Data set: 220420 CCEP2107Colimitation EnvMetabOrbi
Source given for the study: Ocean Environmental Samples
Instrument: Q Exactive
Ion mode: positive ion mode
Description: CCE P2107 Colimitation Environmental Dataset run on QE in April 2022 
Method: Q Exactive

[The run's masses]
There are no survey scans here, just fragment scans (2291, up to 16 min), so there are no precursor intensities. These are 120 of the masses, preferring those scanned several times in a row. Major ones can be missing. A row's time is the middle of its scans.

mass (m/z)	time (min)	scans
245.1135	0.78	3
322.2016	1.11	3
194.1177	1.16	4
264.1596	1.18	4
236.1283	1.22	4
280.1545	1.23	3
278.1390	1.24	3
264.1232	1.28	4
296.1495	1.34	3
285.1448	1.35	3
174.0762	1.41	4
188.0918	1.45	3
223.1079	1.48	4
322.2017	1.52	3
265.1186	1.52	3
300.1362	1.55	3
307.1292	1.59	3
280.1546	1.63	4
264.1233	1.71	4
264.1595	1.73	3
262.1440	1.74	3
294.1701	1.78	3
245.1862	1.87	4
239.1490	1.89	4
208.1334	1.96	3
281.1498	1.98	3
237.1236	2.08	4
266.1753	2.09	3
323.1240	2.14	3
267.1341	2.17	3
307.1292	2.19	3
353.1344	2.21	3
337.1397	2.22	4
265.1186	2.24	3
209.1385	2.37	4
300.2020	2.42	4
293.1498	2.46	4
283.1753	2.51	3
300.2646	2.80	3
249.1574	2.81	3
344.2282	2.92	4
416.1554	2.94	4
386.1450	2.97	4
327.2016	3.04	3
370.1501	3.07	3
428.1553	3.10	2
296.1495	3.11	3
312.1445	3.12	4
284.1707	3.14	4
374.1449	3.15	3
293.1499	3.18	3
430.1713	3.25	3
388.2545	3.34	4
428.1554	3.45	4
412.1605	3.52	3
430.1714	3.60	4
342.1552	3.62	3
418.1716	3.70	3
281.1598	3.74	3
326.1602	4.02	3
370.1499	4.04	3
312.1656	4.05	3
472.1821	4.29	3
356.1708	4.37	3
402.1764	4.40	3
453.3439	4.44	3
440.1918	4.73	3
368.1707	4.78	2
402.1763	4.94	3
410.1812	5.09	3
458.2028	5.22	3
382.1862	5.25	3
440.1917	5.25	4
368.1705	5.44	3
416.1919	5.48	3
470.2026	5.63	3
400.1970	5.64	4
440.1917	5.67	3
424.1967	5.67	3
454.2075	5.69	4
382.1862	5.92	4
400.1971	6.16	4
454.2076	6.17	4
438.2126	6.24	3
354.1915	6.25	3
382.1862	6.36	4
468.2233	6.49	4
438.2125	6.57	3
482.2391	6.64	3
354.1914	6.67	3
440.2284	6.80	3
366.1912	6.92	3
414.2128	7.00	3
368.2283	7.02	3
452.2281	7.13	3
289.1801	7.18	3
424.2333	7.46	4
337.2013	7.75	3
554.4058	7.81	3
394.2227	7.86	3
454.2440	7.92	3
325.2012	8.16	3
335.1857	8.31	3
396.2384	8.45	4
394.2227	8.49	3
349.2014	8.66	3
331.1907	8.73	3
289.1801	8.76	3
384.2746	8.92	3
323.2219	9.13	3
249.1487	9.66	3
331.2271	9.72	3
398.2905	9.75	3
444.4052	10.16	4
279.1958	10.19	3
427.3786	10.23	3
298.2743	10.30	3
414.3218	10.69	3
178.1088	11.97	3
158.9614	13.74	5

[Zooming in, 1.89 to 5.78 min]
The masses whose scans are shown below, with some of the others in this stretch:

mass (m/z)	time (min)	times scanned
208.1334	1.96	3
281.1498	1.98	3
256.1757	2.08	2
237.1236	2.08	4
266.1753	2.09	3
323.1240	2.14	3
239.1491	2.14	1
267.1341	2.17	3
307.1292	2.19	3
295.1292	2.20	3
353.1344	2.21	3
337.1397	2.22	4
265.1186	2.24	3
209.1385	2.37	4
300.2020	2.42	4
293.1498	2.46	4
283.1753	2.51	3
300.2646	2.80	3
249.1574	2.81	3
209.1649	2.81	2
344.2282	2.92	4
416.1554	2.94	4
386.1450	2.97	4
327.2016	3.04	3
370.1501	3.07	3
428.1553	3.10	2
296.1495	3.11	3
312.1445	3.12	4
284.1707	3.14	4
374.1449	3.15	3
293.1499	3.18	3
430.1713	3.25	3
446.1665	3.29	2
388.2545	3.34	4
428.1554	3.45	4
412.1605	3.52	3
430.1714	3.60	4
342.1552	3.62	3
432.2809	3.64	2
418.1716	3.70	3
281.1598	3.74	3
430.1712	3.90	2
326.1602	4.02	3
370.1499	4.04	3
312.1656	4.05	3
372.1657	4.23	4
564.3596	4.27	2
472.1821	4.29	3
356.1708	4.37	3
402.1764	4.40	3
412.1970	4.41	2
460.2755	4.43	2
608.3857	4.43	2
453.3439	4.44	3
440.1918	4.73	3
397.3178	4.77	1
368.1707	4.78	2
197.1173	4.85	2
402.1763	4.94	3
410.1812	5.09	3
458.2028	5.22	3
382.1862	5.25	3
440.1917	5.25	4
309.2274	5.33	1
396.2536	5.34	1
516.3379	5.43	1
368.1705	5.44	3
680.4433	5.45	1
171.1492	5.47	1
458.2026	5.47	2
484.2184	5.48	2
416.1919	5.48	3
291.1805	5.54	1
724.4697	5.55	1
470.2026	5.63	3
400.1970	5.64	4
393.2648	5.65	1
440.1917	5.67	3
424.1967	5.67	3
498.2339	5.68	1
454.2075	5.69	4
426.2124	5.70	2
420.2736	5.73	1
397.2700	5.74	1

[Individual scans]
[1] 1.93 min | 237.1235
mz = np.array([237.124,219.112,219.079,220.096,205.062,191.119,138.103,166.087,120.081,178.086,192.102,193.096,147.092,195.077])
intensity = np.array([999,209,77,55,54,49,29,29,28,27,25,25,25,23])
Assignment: Ion formula C12H17N2O3+; adduct and structure open. Confidence 0.99.
Assigned peaks: 120.081 = C8H10N+; 147.092 = C9H11N2+; 166.087 = C9H12NO2+; 178.086 = C10H12NO2+; 192.102 = C11H14NO2+; 195.077 = C9H11N2O3+; 219.112 = C12H15N2O2+; 220.096 = C12H14NO3+; 237.124 = precursor

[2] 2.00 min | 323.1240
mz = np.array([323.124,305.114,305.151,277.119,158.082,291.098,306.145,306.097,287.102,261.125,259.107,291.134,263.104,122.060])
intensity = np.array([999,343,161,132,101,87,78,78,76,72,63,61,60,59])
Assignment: Ion formula C15H19N2O6+; adduct and structure open. Confidence 0.99.
Assigned peaks: 122.060 = C7H8NO+; 158.082 = C7H12NO3+; 259.107 = C14H15N2O3+; 263.104 = C13H15N2O4+; 277.119 = C14H17N2O4+; 287.102 = C15H15N2O4+; 291.098 = C14H15N2O5+; 305.114 = C15H17N2O5+; 306.097 = C15H16NO6+; 323.124 = precursor

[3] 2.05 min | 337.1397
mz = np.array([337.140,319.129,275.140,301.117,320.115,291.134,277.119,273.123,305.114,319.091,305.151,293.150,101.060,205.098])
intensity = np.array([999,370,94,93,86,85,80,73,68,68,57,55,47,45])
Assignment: Likely formula C16H20N2O6 ([M+H]+, ion C16H21N2O6+). Confidence 0.76.
Assigned peaks: 101.060 = C5H9O2+; 273.123 = C15H17N2O3+; 275.140 = C15H19N2O3+; 277.119 = C14H17N2O4+; 291.134 = C15H19N2O4+; 293.150 = C15H21N2O4+; 305.114 = C15H17N2O5+; 319.129 = C16H19N2O5+; 337.140 = precursor

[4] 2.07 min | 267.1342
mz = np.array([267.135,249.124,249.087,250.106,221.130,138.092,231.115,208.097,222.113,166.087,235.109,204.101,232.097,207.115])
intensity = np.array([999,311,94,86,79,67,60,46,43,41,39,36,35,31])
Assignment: Ion formula C13H19N2O4+; adduct and structure open. Confidence 0.95.
Assigned peaks: 138.092 = C8H12NO+; 166.087 = C9H12NO2+; 204.101 = C12H14NO2+; 208.097 = C11H14NO3+; 222.113 = C12H16NO3+; 232.097 = C13H14NO3+; 249.124 = C13H17N2O3+; 267.135 = precursor

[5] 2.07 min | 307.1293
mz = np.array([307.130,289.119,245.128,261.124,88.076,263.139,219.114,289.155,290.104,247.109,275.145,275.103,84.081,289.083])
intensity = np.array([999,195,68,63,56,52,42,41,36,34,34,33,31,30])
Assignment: Ion formula C15H19N2O5+; adduct and structure open. Confidence 1.00.
Assigned peaks: 84.081 = C5H10N+; 88.076 = C4H10NO+; 219.114 = C12H15N2O2+; 245.128 = C14H17N2O2+; 247.109 = C13H15N2O3+; 261.124 = C14H17N2O3+; 263.139 = C14H19N2O3+; 275.103 = C14H15N2O4+; 289.119 = C15H17N2O4+; 307.130 = precursor

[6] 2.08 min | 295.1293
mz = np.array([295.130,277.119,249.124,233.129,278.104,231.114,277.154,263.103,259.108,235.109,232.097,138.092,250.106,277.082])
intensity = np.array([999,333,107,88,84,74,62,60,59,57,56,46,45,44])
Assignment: Ion formula C14H19N2O5+; adduct and structure open. Confidence 1.00.
Assigned peaks: 138.092 = C8H12NO+; 232.097 = C13H14NO3+; 233.129 = C13H17N2O2+; 235.109 = C12H15N2O3+; 249.124 = C13H17N2O3+; 259.108 = C14H15N2O3+; 263.103 = C13H15N2O4+; 277.119 = C14H17N2O4+; 295.130 = precursor

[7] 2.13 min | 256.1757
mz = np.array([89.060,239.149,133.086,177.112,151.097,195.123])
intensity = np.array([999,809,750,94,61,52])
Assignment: [M+NH4]+ of C10H22O6: pentaethylene glycol, OCCOCCOCCOCCOCCO. Confidence 0.91.
Ranked candidates for C10H22O6 [M+NH4]+: pentaethylene glycol, OCCOCCOCCOCCOCCO, p=0.91; none of these, p=0.09
Assigned peaks: 89.060 = C4H9O2+; 133.086 = C6H13O3+; 151.097 = C6H15O4+; 177.112 = C8H17O4+; 195.123 = C8H19O5+; 239.149 = C10H23O6+

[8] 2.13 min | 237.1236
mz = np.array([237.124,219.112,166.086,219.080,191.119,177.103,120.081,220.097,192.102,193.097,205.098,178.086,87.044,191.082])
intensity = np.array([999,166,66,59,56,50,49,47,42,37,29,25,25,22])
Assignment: Ion formula C12H17N2O3+; adduct and structure open. Confidence 0.99.
Assigned peaks: 87.044 = C4H7O2+; 120.081 = C8H10N+; 166.086 = C9H12NO2+; 177.103 = C10H13N2O+; 178.086 = C10H12NO2+; 191.082 = C10H11N2O2+; 192.102 = C11H14NO2+; 193.097 = C10H13N2O2+; 205.098 = C11H13N2O2+; 219.112 = C12H15N2O2+; 220.097 = C12H14NO3+; 237.124 = precursor

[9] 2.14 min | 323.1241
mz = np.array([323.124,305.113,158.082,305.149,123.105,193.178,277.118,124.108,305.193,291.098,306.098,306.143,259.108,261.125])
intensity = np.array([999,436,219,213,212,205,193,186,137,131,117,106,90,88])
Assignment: Ion formula C15H19N2O6+; adduct and structure open. Confidence 0.99.
Assigned peaks: 158.082 = C7H12NO3+; 259.108 = C14H15N2O3+; 261.125 = C14H17N2O3+; 277.118 = C14H17N2O4+; 291.098 = C14H15N2O5+; 305.113 = C15H17N2O5+; 306.098 = C15H16NO6+; 323.124 = precursor

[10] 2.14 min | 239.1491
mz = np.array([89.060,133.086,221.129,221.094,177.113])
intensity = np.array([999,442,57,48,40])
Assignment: Comes out with scan 7, and the two masses fit one molecule, C10H22O6, as [M+NH4]+ there and [M+H]+ here. Likely pentaethylene glycol, OCCOCCOCCOCCOCCO (C10H22O6, [M+H]+). Confidence 0.84.
Ranked candidates for C10H22O6 [M+H]+: pentaethylene glycol, OCCOCCOCCOCCOCCO, p=0.84; none of these, p=0.16
Assigned peaks: 89.060 = C4H9O2+; 133.086 = C6H13O3+; 177.113 = C8H17O4+

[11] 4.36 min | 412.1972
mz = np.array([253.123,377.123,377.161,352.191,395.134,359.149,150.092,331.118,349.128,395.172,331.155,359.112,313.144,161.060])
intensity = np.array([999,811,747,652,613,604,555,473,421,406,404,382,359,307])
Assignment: Ion formula C20H30NO8+; adduct and structure open. Confidence 0.97.
Assigned peaks: 150.092 = C9H12NO+; 161.060 = C10H9O2+; 253.123 = C17H17O2+; 313.144 = C19H21O4+; 331.118 = C18H19O6+; 331.155 = C19H23O5+; 349.128 = C18H21O7+; 359.149 = C20H23O6+

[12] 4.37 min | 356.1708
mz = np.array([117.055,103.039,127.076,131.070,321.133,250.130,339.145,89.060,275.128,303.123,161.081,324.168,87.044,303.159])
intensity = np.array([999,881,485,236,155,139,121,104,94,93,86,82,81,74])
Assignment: Likely formula C17H22O7 ([M+NH4]+, ion C17H26NO7+). Confidence 0.96.
Assigned peaks: 87.044 = C4H7O2+; 89.060 = C4H9O2+; 103.039 = C4H7O3+; 117.055 = C5H9O3+; 127.076 = C7H11O2+; 131.070 = C6H11O3+; 161.081 = C7H13O4+; 275.128 = C16H19O4+; 303.123 = C17H19O5+; 321.133 = C17H21O6+; 339.145 = C17H23O7+

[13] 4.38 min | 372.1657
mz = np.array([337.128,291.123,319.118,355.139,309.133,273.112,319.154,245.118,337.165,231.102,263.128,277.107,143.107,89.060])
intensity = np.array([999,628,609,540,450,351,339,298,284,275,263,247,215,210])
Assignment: Likely formula C17H22O8 ([M+NH4]+, ion C17H26NO8+). Confidence 0.99.
Assigned peaks: 89.060 = C4H9O2+; 143.107 = C8H15O2+; 231.102 = C14H15O3+; 245.118 = C15H17O3+; 263.128 = C15H19O4+; 273.112 = C16H17O4+; 277.107 = C15H17O5+; 291.123 = C16H19O5+; 309.133 = C16H21O6+; 319.118 = C17H19O6+; 337.128 = C17H21O7+; 355.139 = C17H23O8+

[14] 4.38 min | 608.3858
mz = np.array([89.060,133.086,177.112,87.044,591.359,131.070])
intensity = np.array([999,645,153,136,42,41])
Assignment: [M+NH4]+ of C26H54O14. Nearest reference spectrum HO-PEG13-OH, OCCOCCOCCOCCOCCOCCOCCOCCOCCOCCOCCOCCOCCO; the fit is partial, so an isomer is as likely.
Assigned peaks: 87.044 = C4H7O2+; 89.060 = C4H9O2+; 133.086 = C6H13O3+; 177.112 = C8H17O4+

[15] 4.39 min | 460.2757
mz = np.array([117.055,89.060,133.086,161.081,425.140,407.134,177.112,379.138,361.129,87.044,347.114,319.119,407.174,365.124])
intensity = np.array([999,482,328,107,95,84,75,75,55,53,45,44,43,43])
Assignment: Likely formula C19H38O11 ([M+NH4]+, ion C19H42NO11+). Confidence 0.99.
Ranked candidates for C19H38O11 [M+NH4]+: COC(=O)COCCOCCOCCOCCOCCOCCOCCOCCO, p=0.23; O=C(O)CCOCCOCCOCCOCCOCCOCCOCCOCCO, p=0.07; none of these, p=0.70
Assigned peaks: 87.044 = C4H7O2+; 89.060 = C4H9O2+; 117.055 = C5H9O3+; 133.086 = C6H13O3+; 161.081 = C7H13O4+; 177.112 = C8H17O4+

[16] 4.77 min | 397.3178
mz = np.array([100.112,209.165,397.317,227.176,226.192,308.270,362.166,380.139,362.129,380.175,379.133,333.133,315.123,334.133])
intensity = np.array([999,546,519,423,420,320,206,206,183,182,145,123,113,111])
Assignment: Small ions: 100.112 C6H14N+. Formula candidates: C21H41N4O3+ 0.10. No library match.

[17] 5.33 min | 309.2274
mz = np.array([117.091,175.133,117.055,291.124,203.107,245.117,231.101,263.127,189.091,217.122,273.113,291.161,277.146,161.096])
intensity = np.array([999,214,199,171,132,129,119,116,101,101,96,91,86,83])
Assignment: Ion formula probably C15H33O6+. Confidence 0.69.
Ranked candidates for C15H32O6 [M+H]+: PPG (5), CC(O)COC(C)COC(C)COC(C)COC(C)CO, p=0.15; CC(O)COCC(C)OC(C)COCC(C)OC(C)CO, p=0.03; none of these, p=0.82
Assigned peaks: 117.055 = C5H9O3+; 117.091 = C6H13O2+; 161.096 = C11H13O+; 175.133 = C9H19O3+

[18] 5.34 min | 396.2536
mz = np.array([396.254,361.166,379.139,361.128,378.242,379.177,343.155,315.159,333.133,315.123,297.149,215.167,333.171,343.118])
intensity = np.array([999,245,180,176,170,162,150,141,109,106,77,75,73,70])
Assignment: Ion formula C25H34NO3+; adduct and structure open. This scan alone may not settle the call.

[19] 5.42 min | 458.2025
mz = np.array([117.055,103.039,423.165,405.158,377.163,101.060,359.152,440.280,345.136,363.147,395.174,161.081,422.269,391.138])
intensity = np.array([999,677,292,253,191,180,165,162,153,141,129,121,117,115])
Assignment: Likely formula C21H28O10 ([M+NH4]+, ion C21H32NO10+). This scan alone may not settle the call. Confidence 0.92.
Assigned peaks: 101.060 = C5H9O2+; 103.039 = C4H7O3+; 117.055 = C5H9O3+; 161.081 = C7H13O4+; 423.165 = C21H27O9+

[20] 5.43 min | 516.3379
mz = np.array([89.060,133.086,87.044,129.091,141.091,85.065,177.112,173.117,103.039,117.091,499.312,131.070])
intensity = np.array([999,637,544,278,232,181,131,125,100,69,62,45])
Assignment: [M+NH4]+ of C23H46O11; best candidate, uncertain: C=CCOCCOCCOCCOCCOCCOCCOCCOCCOCCOCCO. Confidence 0.60.
Ranked candidates for C23H46O11 [M+NH4]+: C=CCOCCOCCOCCOCCOCCOCCOCCOCCOCCOCCO, p=0.60; none of these, p=0.40
Assigned peaks: 85.065 = C5H9O+; 87.044 = C4H7O2+; 89.060 = C4H9O2+; 103.039 = C4H7O3+; 117.091 = C6H13O2+; 129.091 = C7H13O2+; 131.070 = C6H11O3+; 133.086 = C6H13O3+; 141.091 = C8H13O2+; 173.117 = C9H17O3+; 177.112 = C8H17O4+; 499.312 = C23H47O11+

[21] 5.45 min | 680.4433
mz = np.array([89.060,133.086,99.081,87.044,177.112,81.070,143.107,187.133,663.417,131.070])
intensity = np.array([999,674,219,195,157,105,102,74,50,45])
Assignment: [M+NH4]+ of C30H62O15; a weak lead is OCCOCCOCCOCCOCCOCCOCCCCOCCOCCOCCOCCOCCOCCOCCO or something close to it. Confidence 0.52.
Assigned peaks: 81.070 = C6H9+; 87.044 = C4H7O2+; 89.060 = C4H9O2+; 99.081 = C6H11O+; 131.070 = C6H11O3+; 133.086 = C6H13O3+; 143.107 = C8H15O2+; 177.112 = C8H17O4+; 187.133 = C10H19O3+; 663.417 = C30H63O15+

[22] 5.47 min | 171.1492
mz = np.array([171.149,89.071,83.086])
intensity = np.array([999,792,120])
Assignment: Likely formula C9H18N2O ([M+H]+, ion C9H19N2O+). Confidence 0.93.
Ranked candidates for C9H18N2O [M+H]+: 2-amino-N-cyclohexylpropanamide, CC(N)C(=O)NC1CCCCC1, p=0.08; 2-(methylamino)-N-(1-methylcyclopentyl)acetamide, CNCC(=O)NC1(C)CCCC1, p=0.04; 1-Cyclohexyl-3-ethylurea, CCNC(=O)NC1CCCCC1, p=0.04; none of these, p=0.84
Assigned peaks: 83.086 = C6H11+; 89.071 = C3H9N2O+; 171.149 = precursor

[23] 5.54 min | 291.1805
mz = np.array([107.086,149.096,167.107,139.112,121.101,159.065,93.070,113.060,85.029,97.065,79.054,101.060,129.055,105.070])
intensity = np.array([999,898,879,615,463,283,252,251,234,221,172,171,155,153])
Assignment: Likely formula C14H26O6 ([M+H]+, ion C14H27O6+). Confidence 0.88.
Assigned peaks: 79.054 = C6H7+; 85.029 = C4H5O2+; 93.070 = C7H9+; 97.065 = C6H9O+; 101.060 = C5H9O2+; 105.070 = C8H9+; 107.086 = C8H11+; 113.060 = C6H9O2+; 121.101 = C9H13+; 129.055 = C6H9O3+; 139.112 = C9H15O+; 149.096 = C10H13O+; 159.065 = C7H11O4+

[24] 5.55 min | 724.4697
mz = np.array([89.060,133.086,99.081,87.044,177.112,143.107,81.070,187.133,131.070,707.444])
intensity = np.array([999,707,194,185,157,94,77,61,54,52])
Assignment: Ion formula probably C32H70NO16+. Confidence 0.59.
Ranked candidates for C32H66O16 [M+NH4]+: OCCOCCOCCOCCOCCOCCOCCOCCCCOCCOCCOCCOCCOCCOCCOCCO (in silico), p=0.11; CCOCCOCCOCCOCCOCCOCCOCCOCCOCCOCCOCCOCCOCCOCCOCCO, p=0.04; none of these, p=0.85
Assigned peaks: 81.070 = C6H9+; 87.044 = C4H7O2+; 89.060 = C4H9O2+; 99.081 = C6H11O+; 131.070 = C6H11O3+; 133.086 = C6H13O3+; 143.107 = C8H15O2+; 177.112 = C8H17O4+; 187.133 = C10H19O3+; 707.444 = C32H67O16+

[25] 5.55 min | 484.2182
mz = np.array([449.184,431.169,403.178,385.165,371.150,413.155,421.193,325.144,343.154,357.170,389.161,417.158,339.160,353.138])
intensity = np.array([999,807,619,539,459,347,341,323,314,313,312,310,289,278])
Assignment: Likely formula C23H30O10 ([M+NH4]+, ion C23H34NO10+). Confidence 0.89.
Assigned peaks: 325.144 = C20H21O4+; 339.160 = C21H23O4+; 343.154 = C20H23O5+; 353.138 = C21H21O5+; 357.170 = C21H25O5+; 371.150 = C21H23O6+; 385.165 = C22H25O6+; 389.161 = C21H25O7+

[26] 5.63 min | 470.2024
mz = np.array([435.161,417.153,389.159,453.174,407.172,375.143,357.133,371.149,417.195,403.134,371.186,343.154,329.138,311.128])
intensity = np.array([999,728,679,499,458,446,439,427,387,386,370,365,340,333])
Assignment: Ion formula C22H32NO10+; adduct and structure open. Confidence 0.99.
Assigned peaks: 311.128 = C19H19O4+; 329.138 = C19H21O5+; 343.154 = C20H23O5+; 357.133 = C20H21O6+; 371.149 = C21H23O6+; 375.143 = C20H23O7+; 389.159 = C21H25O7+

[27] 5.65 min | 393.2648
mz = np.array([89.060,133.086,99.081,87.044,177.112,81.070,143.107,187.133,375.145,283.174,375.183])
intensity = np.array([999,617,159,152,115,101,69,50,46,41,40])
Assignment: Ion formula probably C23H37O5+. Confidence 0.70.
Assigned peaks: 81.070 = C6H9+; 87.044 = C4H7O2+; 99.081 = C6H11O+; 143.107 = C8H15O2+; 187.133 = C10H19O3+

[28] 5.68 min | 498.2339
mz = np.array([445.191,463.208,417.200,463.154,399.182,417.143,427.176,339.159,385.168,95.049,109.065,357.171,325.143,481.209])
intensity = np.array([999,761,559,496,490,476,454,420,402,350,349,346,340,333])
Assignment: Ion formula C24H36NO10+; adduct and structure open. Confidence 0.98.
Assigned peaks: 95.049 = C6H7O+; 109.065 = C7H9O+; 339.159 = C21H23O4+; 417.200 = C19H31NO9+•; 427.176 = C24H27O7+; 481.209 = C24H33O10+

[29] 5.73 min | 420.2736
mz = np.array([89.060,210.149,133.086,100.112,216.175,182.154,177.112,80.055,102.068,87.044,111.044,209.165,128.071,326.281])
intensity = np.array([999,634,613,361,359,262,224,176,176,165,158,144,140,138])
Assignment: Small ions: 133.086 C6H13O3+, 128.071 C6H10NO2+, 111.044 C6H7O2+, 100.112 C6H14N+, 89.060 C4H9O2+, 87.044 C4H7O2+. Possible markers: 133.086 (polyethylene glycol unit), 89.060 (polyethylene glycol unit). Formula candidates: C24H38NO5+ 0.14. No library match.

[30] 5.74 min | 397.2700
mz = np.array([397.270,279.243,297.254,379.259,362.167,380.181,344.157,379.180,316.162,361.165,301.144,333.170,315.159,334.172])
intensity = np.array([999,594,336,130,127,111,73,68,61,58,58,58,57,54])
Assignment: Mass differences fit H2O to 379.259. Formula candidates: C21H37N2O5+ 0.79. Top candidate: [M+H]+ of C21H36N2O5. Assuming C21H37N2O5+: assigned product ions: 379.259 C21H35N2O4+, 297.254 C17H33N2O2+, 279.243 C17H31N2O+. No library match.

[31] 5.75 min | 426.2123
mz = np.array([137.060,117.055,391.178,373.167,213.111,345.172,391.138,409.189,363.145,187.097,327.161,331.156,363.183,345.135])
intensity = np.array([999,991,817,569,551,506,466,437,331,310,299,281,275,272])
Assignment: Likely formula C21H28O8 ([M+NH4]+, ion C21H32NO8+).

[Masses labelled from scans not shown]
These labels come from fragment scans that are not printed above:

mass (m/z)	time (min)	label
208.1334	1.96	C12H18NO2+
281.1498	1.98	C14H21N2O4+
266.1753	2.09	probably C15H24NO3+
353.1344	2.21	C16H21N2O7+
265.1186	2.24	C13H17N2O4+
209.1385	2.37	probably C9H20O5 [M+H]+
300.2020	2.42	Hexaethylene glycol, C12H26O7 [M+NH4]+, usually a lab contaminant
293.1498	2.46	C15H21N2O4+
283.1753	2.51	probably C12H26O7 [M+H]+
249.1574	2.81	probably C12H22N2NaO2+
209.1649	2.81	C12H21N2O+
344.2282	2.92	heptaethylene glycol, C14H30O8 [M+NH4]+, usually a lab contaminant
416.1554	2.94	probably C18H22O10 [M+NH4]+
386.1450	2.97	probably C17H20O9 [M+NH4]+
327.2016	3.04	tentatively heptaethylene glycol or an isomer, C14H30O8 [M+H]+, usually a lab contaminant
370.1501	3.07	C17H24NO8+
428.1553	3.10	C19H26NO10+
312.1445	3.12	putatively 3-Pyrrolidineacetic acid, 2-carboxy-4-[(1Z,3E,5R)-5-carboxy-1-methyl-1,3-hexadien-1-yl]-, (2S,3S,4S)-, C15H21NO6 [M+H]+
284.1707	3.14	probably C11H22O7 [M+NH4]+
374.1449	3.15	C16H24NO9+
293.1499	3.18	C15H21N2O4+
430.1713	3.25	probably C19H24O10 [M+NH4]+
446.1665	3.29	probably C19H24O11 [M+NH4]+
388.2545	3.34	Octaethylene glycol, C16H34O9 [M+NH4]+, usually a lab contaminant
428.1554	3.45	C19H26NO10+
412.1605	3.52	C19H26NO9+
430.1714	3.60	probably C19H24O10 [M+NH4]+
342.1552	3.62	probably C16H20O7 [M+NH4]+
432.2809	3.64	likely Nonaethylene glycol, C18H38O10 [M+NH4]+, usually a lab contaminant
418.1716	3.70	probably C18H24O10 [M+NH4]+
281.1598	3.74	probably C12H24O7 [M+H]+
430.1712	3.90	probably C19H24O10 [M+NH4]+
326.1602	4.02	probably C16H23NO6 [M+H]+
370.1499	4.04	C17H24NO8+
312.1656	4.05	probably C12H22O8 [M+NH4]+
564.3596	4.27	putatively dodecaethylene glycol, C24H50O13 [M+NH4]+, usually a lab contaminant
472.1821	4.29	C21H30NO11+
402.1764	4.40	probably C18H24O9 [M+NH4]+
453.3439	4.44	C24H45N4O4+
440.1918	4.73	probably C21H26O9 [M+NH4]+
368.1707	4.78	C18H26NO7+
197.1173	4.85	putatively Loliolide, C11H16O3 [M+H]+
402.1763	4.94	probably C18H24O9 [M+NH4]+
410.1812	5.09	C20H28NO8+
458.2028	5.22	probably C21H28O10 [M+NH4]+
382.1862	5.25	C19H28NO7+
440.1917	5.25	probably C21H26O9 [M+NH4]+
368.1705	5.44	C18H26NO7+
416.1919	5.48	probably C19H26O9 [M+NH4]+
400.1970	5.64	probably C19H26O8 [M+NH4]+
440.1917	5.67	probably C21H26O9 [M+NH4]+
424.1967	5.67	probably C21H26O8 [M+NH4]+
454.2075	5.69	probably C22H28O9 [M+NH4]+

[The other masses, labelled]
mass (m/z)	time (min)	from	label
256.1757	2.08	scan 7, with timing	probably [M+NH4]+ of the molecule that gives 239.1491 (likely pentaethylene glycol), usually a lab contaminant
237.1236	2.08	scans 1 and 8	C12H17N2O3+
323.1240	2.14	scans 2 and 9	C15H19N2O6+
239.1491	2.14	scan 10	likely pentaethylene glycol, C10H22O6 [M+H]+, usually a lab contaminant
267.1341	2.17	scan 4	C13H19N2O4+
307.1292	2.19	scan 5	C15H19N2O5+
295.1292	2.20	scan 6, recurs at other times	C14H19N2O5+ (perhaps background, or a peak's tail)
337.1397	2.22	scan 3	probably C16H20N2O6 [M+H]+
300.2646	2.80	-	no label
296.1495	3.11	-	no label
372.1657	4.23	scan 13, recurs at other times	probably C17H22O8 [M+NH4]+ (perhaps background, or a peak's tail)
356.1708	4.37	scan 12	probably C17H22O7 [M+NH4]+
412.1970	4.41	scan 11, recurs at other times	C20H30NO8+ (perhaps background, or a peak's tail)
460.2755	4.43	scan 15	probably C19H38O11 [M+NH4]+, in a PEG-type series, so probably a contaminant
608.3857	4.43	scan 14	tentatively HO-PEG13-OH or an isomer, C26H54O14 [M+NH4]+, usually a lab contaminant
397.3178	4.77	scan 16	no label
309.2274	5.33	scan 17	tentatively C15H33O6+
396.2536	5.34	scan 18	probably C25H34NO3+
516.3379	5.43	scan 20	tentatively C=CCOCCOCCOCCOCCOCCOCCOCCOCCOCCOCCO, C23H46O11 [M+NH4]+, usually a lab contaminant
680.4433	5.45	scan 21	tentatively OCCOCCOCCOCCOCCOCCOCCCCOCCOCCOCCOCCOCCOCCOCCO or an isomer, C30H62O15 [M+NH4]+, usually a lab contaminant
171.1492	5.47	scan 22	probably C9H18N2O [M+H]+
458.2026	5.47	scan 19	probably C21H28O10 [M+NH4]+
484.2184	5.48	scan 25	probably C23H30O10 [M+NH4]+
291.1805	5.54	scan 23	probably C14H26O6 [M+H]+
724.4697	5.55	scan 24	tentatively C32H70NO16+, in a PEG-type series, so probably a contaminant
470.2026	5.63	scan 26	C22H32NO10+
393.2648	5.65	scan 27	tentatively C23H37O5+
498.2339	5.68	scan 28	C24H36NO10+
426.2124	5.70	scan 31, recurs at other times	probably C21H28O8 [M+NH4]+ (perhaps background, or a peak's tail)
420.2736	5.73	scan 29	no label
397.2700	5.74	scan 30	no label

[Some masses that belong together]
- At 2.14 min, 2 masses probably come from one molecule, likely pentaethylene glycol (C10H22O6), usually a lab contaminant: 239.1491 [M+H]+ and 256.1757 [M+NH4]+.